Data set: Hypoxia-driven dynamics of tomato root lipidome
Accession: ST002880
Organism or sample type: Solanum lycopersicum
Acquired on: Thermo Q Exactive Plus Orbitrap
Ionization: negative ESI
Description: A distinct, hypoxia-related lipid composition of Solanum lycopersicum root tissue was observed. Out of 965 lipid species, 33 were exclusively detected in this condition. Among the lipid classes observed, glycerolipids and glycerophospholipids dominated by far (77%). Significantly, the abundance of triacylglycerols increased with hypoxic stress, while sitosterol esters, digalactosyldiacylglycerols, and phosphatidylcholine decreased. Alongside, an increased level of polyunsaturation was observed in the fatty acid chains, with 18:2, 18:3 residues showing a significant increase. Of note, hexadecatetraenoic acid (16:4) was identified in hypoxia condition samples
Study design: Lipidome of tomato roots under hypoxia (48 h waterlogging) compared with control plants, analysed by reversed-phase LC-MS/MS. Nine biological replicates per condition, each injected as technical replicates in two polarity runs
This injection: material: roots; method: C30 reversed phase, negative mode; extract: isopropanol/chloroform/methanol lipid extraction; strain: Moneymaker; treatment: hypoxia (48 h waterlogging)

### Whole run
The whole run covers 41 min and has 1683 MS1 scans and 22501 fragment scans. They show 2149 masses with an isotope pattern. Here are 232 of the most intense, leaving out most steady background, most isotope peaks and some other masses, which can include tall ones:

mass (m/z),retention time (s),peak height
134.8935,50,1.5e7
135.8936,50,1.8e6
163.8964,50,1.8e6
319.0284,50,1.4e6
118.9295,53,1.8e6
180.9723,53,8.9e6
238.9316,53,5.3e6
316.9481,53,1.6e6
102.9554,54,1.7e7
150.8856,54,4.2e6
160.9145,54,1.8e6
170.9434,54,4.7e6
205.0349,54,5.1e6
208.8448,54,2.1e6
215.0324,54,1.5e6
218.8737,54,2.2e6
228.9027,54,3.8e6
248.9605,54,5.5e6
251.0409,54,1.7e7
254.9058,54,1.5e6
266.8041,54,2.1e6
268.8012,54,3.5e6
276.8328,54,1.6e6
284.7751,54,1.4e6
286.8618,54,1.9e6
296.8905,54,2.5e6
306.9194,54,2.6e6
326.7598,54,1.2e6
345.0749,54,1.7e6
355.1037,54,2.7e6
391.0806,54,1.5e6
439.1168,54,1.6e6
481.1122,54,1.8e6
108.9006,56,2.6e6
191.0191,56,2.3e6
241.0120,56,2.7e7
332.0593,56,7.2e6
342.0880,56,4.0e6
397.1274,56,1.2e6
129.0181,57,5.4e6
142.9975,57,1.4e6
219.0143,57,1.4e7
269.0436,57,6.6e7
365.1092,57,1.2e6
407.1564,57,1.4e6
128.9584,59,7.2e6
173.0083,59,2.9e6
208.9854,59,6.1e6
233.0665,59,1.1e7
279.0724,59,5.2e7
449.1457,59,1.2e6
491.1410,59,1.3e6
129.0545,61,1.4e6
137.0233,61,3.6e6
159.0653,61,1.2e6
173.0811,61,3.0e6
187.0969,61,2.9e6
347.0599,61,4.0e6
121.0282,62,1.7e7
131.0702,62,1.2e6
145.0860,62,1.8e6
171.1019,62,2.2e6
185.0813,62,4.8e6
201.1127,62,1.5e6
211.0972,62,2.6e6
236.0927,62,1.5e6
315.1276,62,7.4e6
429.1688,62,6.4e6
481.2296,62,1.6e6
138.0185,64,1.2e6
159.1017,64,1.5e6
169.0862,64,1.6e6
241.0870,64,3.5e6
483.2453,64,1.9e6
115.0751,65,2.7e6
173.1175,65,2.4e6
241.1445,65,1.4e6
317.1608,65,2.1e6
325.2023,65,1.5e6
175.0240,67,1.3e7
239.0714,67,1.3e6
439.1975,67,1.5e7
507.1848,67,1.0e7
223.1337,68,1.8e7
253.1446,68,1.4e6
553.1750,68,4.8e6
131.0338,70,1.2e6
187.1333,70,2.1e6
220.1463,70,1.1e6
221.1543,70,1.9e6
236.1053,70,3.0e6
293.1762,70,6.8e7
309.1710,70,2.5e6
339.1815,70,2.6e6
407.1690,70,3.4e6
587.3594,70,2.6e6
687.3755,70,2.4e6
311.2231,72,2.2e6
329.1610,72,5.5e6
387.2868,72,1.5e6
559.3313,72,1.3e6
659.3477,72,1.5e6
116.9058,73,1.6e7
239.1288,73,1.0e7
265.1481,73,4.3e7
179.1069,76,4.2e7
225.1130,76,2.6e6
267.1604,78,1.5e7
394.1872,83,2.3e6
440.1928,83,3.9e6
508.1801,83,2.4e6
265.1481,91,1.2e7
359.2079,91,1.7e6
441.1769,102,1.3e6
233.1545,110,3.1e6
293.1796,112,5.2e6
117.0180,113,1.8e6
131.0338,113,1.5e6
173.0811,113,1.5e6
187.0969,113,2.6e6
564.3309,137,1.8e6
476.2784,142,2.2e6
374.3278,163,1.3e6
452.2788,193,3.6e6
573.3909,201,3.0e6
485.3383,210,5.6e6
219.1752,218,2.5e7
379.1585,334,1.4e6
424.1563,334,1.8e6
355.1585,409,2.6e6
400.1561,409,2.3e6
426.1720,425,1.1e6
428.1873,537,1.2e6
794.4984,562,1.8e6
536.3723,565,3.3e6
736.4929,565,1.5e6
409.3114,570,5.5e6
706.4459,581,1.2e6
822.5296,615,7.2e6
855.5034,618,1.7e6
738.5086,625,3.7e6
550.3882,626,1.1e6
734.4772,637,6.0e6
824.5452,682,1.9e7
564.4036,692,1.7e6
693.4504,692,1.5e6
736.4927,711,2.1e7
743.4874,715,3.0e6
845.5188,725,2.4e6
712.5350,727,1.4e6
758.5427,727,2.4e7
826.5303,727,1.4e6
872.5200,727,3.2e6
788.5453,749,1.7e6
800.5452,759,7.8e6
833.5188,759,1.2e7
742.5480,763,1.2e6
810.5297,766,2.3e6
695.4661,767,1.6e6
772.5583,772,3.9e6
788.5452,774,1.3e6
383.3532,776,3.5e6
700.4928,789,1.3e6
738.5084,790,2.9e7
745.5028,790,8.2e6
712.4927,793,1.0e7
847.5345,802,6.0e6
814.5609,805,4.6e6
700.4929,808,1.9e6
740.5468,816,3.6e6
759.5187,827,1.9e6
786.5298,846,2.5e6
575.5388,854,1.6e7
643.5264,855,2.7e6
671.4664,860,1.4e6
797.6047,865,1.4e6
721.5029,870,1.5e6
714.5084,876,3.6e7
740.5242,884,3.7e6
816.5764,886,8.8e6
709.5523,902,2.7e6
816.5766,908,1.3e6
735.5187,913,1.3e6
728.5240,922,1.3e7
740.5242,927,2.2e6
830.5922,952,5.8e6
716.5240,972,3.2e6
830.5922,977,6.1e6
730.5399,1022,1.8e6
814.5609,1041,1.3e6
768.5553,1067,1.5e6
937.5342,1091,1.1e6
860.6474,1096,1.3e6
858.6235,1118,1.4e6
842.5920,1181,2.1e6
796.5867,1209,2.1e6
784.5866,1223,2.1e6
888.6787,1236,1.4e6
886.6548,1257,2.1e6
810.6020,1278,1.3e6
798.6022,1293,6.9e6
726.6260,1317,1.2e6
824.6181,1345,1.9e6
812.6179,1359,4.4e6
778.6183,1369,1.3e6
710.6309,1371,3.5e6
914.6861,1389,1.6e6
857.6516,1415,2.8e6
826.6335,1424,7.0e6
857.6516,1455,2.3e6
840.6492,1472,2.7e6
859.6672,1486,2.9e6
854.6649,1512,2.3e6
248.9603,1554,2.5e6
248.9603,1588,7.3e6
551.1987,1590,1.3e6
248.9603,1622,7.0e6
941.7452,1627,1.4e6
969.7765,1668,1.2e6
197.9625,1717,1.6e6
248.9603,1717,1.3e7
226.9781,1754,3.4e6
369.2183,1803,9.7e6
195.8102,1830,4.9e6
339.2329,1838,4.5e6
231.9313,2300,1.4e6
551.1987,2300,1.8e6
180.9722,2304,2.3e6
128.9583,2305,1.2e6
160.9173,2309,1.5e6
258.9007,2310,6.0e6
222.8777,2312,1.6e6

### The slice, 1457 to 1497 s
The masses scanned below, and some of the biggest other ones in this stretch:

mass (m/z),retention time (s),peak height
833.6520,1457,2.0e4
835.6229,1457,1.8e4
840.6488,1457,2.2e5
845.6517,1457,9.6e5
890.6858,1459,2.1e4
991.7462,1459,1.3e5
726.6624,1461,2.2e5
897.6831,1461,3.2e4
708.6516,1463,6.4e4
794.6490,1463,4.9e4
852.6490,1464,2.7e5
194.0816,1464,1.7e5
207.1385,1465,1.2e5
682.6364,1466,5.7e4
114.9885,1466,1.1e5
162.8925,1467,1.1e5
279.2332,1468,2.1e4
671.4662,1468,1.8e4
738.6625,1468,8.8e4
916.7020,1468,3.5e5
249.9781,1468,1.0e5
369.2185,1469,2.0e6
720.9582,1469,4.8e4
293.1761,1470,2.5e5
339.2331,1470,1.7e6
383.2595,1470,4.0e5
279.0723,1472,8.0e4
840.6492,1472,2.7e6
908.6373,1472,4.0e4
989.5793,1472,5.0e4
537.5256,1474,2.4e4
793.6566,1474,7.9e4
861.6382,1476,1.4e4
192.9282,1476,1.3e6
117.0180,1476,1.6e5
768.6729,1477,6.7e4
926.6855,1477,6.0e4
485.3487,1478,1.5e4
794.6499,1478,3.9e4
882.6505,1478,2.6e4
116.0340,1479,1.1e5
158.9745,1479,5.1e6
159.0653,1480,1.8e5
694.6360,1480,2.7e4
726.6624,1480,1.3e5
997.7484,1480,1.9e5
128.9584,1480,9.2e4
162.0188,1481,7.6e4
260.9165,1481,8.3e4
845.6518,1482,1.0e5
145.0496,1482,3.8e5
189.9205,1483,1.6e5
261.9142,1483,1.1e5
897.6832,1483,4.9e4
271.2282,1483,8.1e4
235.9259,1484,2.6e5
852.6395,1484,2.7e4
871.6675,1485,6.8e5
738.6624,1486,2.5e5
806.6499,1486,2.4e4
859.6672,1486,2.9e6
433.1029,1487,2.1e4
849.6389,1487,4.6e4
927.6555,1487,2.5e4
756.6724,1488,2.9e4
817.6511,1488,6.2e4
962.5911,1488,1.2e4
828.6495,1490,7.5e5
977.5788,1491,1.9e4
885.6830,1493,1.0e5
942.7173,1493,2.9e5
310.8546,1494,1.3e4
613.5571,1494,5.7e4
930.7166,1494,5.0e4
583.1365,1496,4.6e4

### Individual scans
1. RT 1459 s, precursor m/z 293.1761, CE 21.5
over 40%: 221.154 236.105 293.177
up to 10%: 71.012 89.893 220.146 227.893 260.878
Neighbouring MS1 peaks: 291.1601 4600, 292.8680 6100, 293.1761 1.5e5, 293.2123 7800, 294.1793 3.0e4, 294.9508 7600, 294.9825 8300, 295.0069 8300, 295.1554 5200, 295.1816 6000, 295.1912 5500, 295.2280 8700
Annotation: Ion formula C17H25O4-; adduct and structure open. (p = 1.00).
Assigned peaks: 221.154: C14H21O2- (loss of C3H4O2) | 236.105: C13H16O4-• | 293.177: C17H25O4- (precursor)

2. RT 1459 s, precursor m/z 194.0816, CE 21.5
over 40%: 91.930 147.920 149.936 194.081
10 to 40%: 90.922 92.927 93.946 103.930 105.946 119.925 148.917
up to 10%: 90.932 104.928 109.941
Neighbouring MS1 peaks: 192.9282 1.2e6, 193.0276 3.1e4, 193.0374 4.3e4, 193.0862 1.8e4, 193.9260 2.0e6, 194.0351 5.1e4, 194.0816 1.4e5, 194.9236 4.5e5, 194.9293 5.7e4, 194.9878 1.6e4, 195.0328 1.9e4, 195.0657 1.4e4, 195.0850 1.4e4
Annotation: Reads as inorganic or metal-containing ion. (p = 0.80) The spectrum may be mixed.

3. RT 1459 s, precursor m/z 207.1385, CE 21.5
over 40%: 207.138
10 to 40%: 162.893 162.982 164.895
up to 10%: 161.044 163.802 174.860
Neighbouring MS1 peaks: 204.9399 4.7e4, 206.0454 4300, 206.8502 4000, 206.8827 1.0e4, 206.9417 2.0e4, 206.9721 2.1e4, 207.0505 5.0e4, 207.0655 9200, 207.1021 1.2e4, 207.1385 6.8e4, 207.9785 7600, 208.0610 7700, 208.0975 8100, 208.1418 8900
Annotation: Reads as inorganic or metal-containing ion. (p = 0.80) The spectrum may be mixed.

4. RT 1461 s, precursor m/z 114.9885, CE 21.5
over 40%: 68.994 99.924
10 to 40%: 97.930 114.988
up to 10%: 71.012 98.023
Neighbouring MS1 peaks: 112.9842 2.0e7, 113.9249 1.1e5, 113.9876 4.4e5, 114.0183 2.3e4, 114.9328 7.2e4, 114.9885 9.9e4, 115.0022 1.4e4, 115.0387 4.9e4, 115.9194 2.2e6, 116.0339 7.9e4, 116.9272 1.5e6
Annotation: Reads as inorganic or metal-containing ion. A better scan would help confirm this. (p = 0.78) The spectrum may be mixed.

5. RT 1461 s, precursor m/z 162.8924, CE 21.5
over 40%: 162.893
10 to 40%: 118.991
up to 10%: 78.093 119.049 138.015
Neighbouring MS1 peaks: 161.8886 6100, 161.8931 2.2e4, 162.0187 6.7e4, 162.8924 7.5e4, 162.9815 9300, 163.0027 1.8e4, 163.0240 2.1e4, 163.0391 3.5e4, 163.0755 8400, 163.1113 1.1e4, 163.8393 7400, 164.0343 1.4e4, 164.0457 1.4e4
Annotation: Reads as inorganic or metal-containing ion. A better scan would help confirm this. (p = 0.78) The spectrum may be mixed.

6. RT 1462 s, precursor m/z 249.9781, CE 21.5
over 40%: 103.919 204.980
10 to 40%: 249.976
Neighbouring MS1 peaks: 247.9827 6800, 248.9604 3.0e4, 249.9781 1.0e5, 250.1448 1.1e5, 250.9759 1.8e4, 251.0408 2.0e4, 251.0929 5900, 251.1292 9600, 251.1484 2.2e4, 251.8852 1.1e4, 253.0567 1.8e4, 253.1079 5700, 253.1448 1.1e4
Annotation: Reads as inorganic or metal-containing ion. A better scan would help confirm this. (p = 0.78) The spectrum may be mixed.

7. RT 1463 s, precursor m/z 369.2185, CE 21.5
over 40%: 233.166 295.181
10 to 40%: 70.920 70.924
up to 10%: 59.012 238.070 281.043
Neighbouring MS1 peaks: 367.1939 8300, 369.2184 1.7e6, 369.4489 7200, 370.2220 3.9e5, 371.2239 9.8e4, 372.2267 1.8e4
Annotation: Tentative composition C22H29N2O3-. A better scan would help confirm this. (p = 0.82).
Assigned peaks: 233.166: C14H21N2O- | 295.181: C19H23N2O- (loss of C3H6O2)

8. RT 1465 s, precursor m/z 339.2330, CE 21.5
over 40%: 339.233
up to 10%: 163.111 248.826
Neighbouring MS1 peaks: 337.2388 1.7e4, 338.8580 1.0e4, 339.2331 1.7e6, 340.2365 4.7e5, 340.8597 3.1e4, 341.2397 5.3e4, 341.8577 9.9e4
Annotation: Likely 2,2`-Methylenebis(6-tert-butyl-p-cresol), Cc1cc(Cc2cc(C)cc(C(C)(C)C)c2O)c(O)c(C(C)(C)C)c1 (C23H32O2, [M-H]-).

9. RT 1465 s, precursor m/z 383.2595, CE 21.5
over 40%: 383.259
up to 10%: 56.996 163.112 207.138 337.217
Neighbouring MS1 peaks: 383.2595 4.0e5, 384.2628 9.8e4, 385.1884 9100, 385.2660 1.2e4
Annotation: Ion formula C25H35O3-; adduct and structure open. (p = 0.98).
Assigned peaks: 163.112: C11H15O- | 207.138: C13H19O2- | 337.217: C23H29O2- (loss of C2H6O) | 383.259: C25H35O3- (precursor)

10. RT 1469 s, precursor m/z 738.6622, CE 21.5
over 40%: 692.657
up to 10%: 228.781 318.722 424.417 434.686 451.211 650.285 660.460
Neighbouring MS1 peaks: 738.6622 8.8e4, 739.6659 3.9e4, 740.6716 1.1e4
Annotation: Ion formula C45H88NO6-; adduct and structure open. (p = 0.97). Likely class: Sphingolipids.
Assigned peaks: 692.657: C44H86NO4- (loss of CH2O2)

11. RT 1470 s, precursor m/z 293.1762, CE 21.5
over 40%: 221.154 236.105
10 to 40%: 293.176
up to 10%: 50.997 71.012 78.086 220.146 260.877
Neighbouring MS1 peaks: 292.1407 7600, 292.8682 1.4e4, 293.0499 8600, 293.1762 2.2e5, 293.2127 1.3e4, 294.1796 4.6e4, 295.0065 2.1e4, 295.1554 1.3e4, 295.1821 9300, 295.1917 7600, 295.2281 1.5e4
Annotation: Ion formula C17H25O4-; adduct and structure open. (p = 1.00).
Assigned peaks: 221.154: C14H21O2- (loss of C3H4O2) | 236.105: C13H16O4-• | 293.176: C17H25O4- (precursor)

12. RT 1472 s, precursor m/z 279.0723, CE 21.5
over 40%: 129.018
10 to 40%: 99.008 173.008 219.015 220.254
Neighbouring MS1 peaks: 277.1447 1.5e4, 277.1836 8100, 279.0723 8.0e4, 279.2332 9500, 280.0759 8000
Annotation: Tentative composition C10H15O9-.

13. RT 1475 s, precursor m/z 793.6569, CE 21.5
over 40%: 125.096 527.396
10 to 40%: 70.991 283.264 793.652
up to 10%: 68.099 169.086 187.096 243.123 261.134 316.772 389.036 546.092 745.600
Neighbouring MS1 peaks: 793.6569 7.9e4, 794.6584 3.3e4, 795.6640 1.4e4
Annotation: Ion formula C48H89O8-; adduct and structure open.

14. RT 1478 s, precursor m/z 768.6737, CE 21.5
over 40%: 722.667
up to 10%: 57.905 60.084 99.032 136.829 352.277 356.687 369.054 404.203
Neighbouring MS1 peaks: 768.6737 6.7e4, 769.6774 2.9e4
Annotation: Tentative composition C46H90NO7-. (p = 0.87).
Assigned peaks: 722.667: C45H88NO5- (loss of CH2O2)

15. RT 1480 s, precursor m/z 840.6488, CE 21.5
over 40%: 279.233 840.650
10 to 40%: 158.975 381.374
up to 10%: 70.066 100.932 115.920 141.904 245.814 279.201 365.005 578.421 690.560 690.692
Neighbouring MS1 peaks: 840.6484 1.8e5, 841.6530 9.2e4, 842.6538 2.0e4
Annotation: Ion formula C48H91NO8P-; adduct and structure open. (p = 1.00). Likely class: Glycerophospholipids.
Assigned peaks: 279.233: C18H31O2- | 381.374: C25H49O2- | 840.650: C48H91NO8P- (precursor)

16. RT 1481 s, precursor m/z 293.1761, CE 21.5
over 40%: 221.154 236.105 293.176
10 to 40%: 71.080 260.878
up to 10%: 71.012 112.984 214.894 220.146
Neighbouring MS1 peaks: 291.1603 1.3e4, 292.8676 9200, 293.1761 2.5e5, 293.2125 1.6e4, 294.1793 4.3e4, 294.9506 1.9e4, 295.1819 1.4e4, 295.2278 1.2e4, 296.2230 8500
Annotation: Ion C17H25O4-, likely [M-H]- of C17H26O4; structure open. (p = 0.99).
Assigned peaks: 221.154: C14H21O2- (loss of C3H4O2) | 236.105: C13H16O4-• | 293.176: C17H25O4- (precursor)
Possible structures for C17H26O4 [M-H]- (probability): CC(C)(C)C1=CC(O)(CCC(=O)O)C=C(C(C)(C)C)C1=O 0.37 | CCOC(=O)C1=CC(O)(C(C)(C)C)C(=O)C(C(C)(C)C)=C1 0.04 | (3,5-ditert-butyl-4-hydroxyphenyl) 3-hydroxypropanoate, CC(C)(C)c1cc(OC(=O)CCO)cc(C(C)(C)C)c1O 0.04 | something else 0.55

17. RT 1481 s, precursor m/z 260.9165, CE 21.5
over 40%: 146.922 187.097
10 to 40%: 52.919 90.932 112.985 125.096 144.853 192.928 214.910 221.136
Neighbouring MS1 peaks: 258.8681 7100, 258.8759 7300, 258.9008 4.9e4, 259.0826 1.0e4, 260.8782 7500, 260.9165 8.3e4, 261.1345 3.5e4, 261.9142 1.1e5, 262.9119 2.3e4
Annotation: Reads as inorganic or metal-containing ion. (p = 0.80)

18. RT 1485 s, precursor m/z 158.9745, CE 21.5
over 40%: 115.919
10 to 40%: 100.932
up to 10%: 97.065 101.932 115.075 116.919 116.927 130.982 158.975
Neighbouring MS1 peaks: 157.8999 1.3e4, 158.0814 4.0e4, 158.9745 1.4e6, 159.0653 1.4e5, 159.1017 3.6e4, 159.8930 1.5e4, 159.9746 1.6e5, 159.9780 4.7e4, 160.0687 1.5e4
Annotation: Reads as inorganic or metal-containing ion. (p = 0.80)

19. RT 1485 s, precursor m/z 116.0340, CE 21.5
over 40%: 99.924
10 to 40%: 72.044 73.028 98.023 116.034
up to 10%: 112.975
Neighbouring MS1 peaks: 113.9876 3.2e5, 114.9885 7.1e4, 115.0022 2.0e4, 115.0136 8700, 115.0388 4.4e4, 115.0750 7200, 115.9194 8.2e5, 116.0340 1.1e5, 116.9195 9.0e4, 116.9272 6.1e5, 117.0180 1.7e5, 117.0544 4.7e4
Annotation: No formula scored well. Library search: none. The spectrum may be mixed.

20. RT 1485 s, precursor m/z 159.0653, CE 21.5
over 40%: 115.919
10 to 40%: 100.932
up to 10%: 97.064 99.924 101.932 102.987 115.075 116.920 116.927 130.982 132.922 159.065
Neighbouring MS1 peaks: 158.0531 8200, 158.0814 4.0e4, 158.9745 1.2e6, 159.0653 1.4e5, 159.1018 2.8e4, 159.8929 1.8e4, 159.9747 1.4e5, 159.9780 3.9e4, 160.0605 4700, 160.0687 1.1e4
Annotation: Reads as inorganic or metal-containing ion. (p = 0.80) The spectrum may be mixed.

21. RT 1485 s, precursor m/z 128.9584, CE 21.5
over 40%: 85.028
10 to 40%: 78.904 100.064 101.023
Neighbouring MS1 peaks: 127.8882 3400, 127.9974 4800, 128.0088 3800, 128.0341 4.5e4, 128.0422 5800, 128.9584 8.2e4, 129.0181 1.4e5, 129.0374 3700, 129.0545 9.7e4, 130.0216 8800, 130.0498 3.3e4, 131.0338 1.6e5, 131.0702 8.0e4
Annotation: Reads as inorganic or metal-containing ion. A better scan would help confirm this. (p = 0.78) The spectrum may be mixed.

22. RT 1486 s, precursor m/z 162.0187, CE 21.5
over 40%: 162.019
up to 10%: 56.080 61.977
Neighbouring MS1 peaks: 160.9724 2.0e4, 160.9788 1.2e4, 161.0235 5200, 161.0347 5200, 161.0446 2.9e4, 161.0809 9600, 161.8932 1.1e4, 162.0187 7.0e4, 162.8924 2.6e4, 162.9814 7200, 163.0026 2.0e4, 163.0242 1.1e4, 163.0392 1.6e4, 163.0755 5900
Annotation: Reads as inorganic or metal-containing ion. A better scan would help confirm this. (p = 0.78)

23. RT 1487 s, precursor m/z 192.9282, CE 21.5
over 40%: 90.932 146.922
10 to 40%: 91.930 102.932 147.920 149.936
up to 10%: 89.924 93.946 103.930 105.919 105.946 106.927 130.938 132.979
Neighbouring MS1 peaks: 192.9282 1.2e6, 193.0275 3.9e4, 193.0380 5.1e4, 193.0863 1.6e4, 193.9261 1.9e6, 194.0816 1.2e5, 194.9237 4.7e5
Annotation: Reads as inorganic or metal-containing ion. (p = 0.80)

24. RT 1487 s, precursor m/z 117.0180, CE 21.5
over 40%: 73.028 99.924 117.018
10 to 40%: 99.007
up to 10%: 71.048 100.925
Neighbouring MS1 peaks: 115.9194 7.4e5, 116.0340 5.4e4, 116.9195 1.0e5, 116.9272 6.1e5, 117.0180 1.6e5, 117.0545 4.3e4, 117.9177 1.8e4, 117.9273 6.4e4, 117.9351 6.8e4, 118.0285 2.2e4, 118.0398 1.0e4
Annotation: Reads as inorganic or metal-containing ion. (p = 0.80) The spectrum may be mixed.

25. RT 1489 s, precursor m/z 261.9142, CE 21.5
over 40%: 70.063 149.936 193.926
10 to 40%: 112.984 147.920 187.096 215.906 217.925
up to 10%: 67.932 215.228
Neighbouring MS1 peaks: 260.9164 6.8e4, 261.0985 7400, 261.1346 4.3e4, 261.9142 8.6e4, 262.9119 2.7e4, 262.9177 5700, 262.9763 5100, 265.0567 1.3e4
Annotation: Reads as inorganic or metal-containing ion. (p = 0.80)

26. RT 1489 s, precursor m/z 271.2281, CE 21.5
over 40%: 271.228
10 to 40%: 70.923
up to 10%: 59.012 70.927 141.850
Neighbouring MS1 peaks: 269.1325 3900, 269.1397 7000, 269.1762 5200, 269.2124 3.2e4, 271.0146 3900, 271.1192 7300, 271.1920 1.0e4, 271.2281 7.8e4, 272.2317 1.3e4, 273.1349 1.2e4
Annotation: Tentative composition C16H31O3-.

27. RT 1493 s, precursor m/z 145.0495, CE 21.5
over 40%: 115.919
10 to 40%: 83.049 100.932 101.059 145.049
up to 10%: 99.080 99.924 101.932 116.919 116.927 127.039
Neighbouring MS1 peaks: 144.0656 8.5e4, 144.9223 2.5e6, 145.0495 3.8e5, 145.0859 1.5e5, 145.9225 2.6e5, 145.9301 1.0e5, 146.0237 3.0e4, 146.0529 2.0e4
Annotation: Reads as inorganic or metal-containing ion. (p = 0.80) The spectrum may be mixed.

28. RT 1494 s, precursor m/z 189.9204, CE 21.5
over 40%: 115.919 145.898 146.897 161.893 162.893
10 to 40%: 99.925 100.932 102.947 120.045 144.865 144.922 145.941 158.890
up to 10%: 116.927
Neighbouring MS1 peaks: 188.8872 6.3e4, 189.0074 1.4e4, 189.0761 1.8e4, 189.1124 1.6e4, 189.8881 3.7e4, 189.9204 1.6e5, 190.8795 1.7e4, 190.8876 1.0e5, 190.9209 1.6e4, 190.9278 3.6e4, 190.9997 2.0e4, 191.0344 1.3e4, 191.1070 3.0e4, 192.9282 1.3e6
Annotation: Reads as inorganic or metal-containing ion. (p = 0.80)

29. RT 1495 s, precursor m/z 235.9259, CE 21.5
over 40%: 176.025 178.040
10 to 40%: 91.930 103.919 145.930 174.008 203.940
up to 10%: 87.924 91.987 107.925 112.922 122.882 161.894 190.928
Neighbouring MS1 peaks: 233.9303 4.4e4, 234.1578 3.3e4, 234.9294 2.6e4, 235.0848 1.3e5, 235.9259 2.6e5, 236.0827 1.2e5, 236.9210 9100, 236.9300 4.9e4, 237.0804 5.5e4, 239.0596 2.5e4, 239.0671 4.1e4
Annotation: Reads as inorganic or metal-containing ion. (p = 0.80)

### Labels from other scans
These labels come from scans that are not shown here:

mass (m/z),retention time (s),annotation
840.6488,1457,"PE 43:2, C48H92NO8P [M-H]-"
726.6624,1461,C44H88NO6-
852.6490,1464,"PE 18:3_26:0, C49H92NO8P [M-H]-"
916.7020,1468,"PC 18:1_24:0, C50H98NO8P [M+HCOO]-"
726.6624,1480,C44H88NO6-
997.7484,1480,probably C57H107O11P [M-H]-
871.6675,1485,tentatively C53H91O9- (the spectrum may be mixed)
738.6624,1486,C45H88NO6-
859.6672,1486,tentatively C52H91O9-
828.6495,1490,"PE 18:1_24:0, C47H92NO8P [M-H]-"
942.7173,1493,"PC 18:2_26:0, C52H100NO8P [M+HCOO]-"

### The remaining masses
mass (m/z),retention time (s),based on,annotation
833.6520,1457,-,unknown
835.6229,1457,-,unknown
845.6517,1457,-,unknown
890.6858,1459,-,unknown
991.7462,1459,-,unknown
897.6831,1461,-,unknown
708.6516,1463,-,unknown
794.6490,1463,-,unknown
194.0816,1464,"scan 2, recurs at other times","probably an inorganic or metal-containing ion (perhaps background, or a peak's tail)"
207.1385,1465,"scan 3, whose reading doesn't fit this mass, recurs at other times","unknown (perhaps background, or a peak's tail)"
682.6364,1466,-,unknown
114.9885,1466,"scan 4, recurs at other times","probably an inorganic or metal-containing ion (perhaps background, or a peak's tail)"
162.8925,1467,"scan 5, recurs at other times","probably an inorganic or metal-containing ion (perhaps background, or a peak's tail)"
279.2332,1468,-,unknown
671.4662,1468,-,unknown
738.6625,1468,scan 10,C45H88NO6-
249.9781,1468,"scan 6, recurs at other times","probably an inorganic or metal-containing ion (perhaps background, or a peak's tail)"
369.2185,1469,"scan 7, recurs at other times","tentatively C22H29N2O3- (perhaps background, or a peak's tail)"
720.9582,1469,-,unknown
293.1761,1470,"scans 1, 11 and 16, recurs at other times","probably C17H26O4 [M-H]- (perhaps background, or a peak's tail)"
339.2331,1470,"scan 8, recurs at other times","likely 2,2`-Methylenebis(6-tert-butyl-p-cresol), C23H32O2 [M-H]-, usually a lab contaminant (perhaps background, or a peak's tail)"
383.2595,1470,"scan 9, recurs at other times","C25H35O3- (perhaps background, or a peak's tail)"
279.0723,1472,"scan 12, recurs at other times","tentatively C10H15O9- (perhaps background, or a peak's tail)"
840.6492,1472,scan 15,C48H91NO8P-
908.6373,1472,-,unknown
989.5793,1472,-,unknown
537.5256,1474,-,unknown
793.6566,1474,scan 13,probably C48H89O8-
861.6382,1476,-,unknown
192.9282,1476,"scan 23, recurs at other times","probably an inorganic or metal-containing ion (perhaps background, or a peak's tail)"
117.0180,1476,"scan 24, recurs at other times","probably an inorganic or metal-containing ion (perhaps background, or a peak's tail)"
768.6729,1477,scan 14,tentatively C46H90NO7-
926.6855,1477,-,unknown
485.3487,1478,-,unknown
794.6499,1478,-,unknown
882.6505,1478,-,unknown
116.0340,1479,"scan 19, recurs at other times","unknown (perhaps background, or a peak's tail)"
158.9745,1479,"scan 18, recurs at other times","probably an inorganic or metal-containing ion (perhaps background, or a peak's tail)"
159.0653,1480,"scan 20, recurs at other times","probably an inorganic or metal-containing ion (perhaps background, or a peak's tail)"
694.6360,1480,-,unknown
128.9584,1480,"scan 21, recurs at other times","probably an inorganic or metal-containing ion (perhaps background, or a peak's tail)"
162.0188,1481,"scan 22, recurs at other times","probably an inorganic or metal-containing ion (perhaps background, or a peak's tail)"
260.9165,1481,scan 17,probably an inorganic or metal-containing ion
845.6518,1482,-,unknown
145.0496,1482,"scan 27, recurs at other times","probably an inorganic or metal-containing ion (perhaps background, or a peak's tail)"
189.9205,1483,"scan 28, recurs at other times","probably an inorganic or metal-containing ion (perhaps background, or a peak's tail)"
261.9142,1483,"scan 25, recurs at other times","probably an inorganic or metal-containing ion (perhaps background, or a peak's tail)"
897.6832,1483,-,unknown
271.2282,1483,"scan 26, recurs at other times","tentatively C16H31O3- (perhaps background, or a peak's tail)"
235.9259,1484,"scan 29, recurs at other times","probably an inorganic or metal-containing ion (perhaps background, or a peak's tail)"
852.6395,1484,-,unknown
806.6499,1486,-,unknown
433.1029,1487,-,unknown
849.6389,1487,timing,probably [M+Cl]- of the molecule that gives 859.6672 (tentatively C51H90O7)
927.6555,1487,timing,probably [M+HCOO+HCOONa]- of the molecule that gives 859.6672 (tentatively C51H90O7)
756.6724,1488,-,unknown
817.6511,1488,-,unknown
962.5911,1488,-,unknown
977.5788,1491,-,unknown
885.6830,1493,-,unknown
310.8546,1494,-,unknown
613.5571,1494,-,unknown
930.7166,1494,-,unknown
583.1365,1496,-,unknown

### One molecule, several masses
- At 1486 s, 3 masses probably come from one molecule, C51H90O7: 859.6672 [M+HCOO]-, 849.6389 [M+Cl]- and 927.6555 [M+HCOO+HCOONa]-.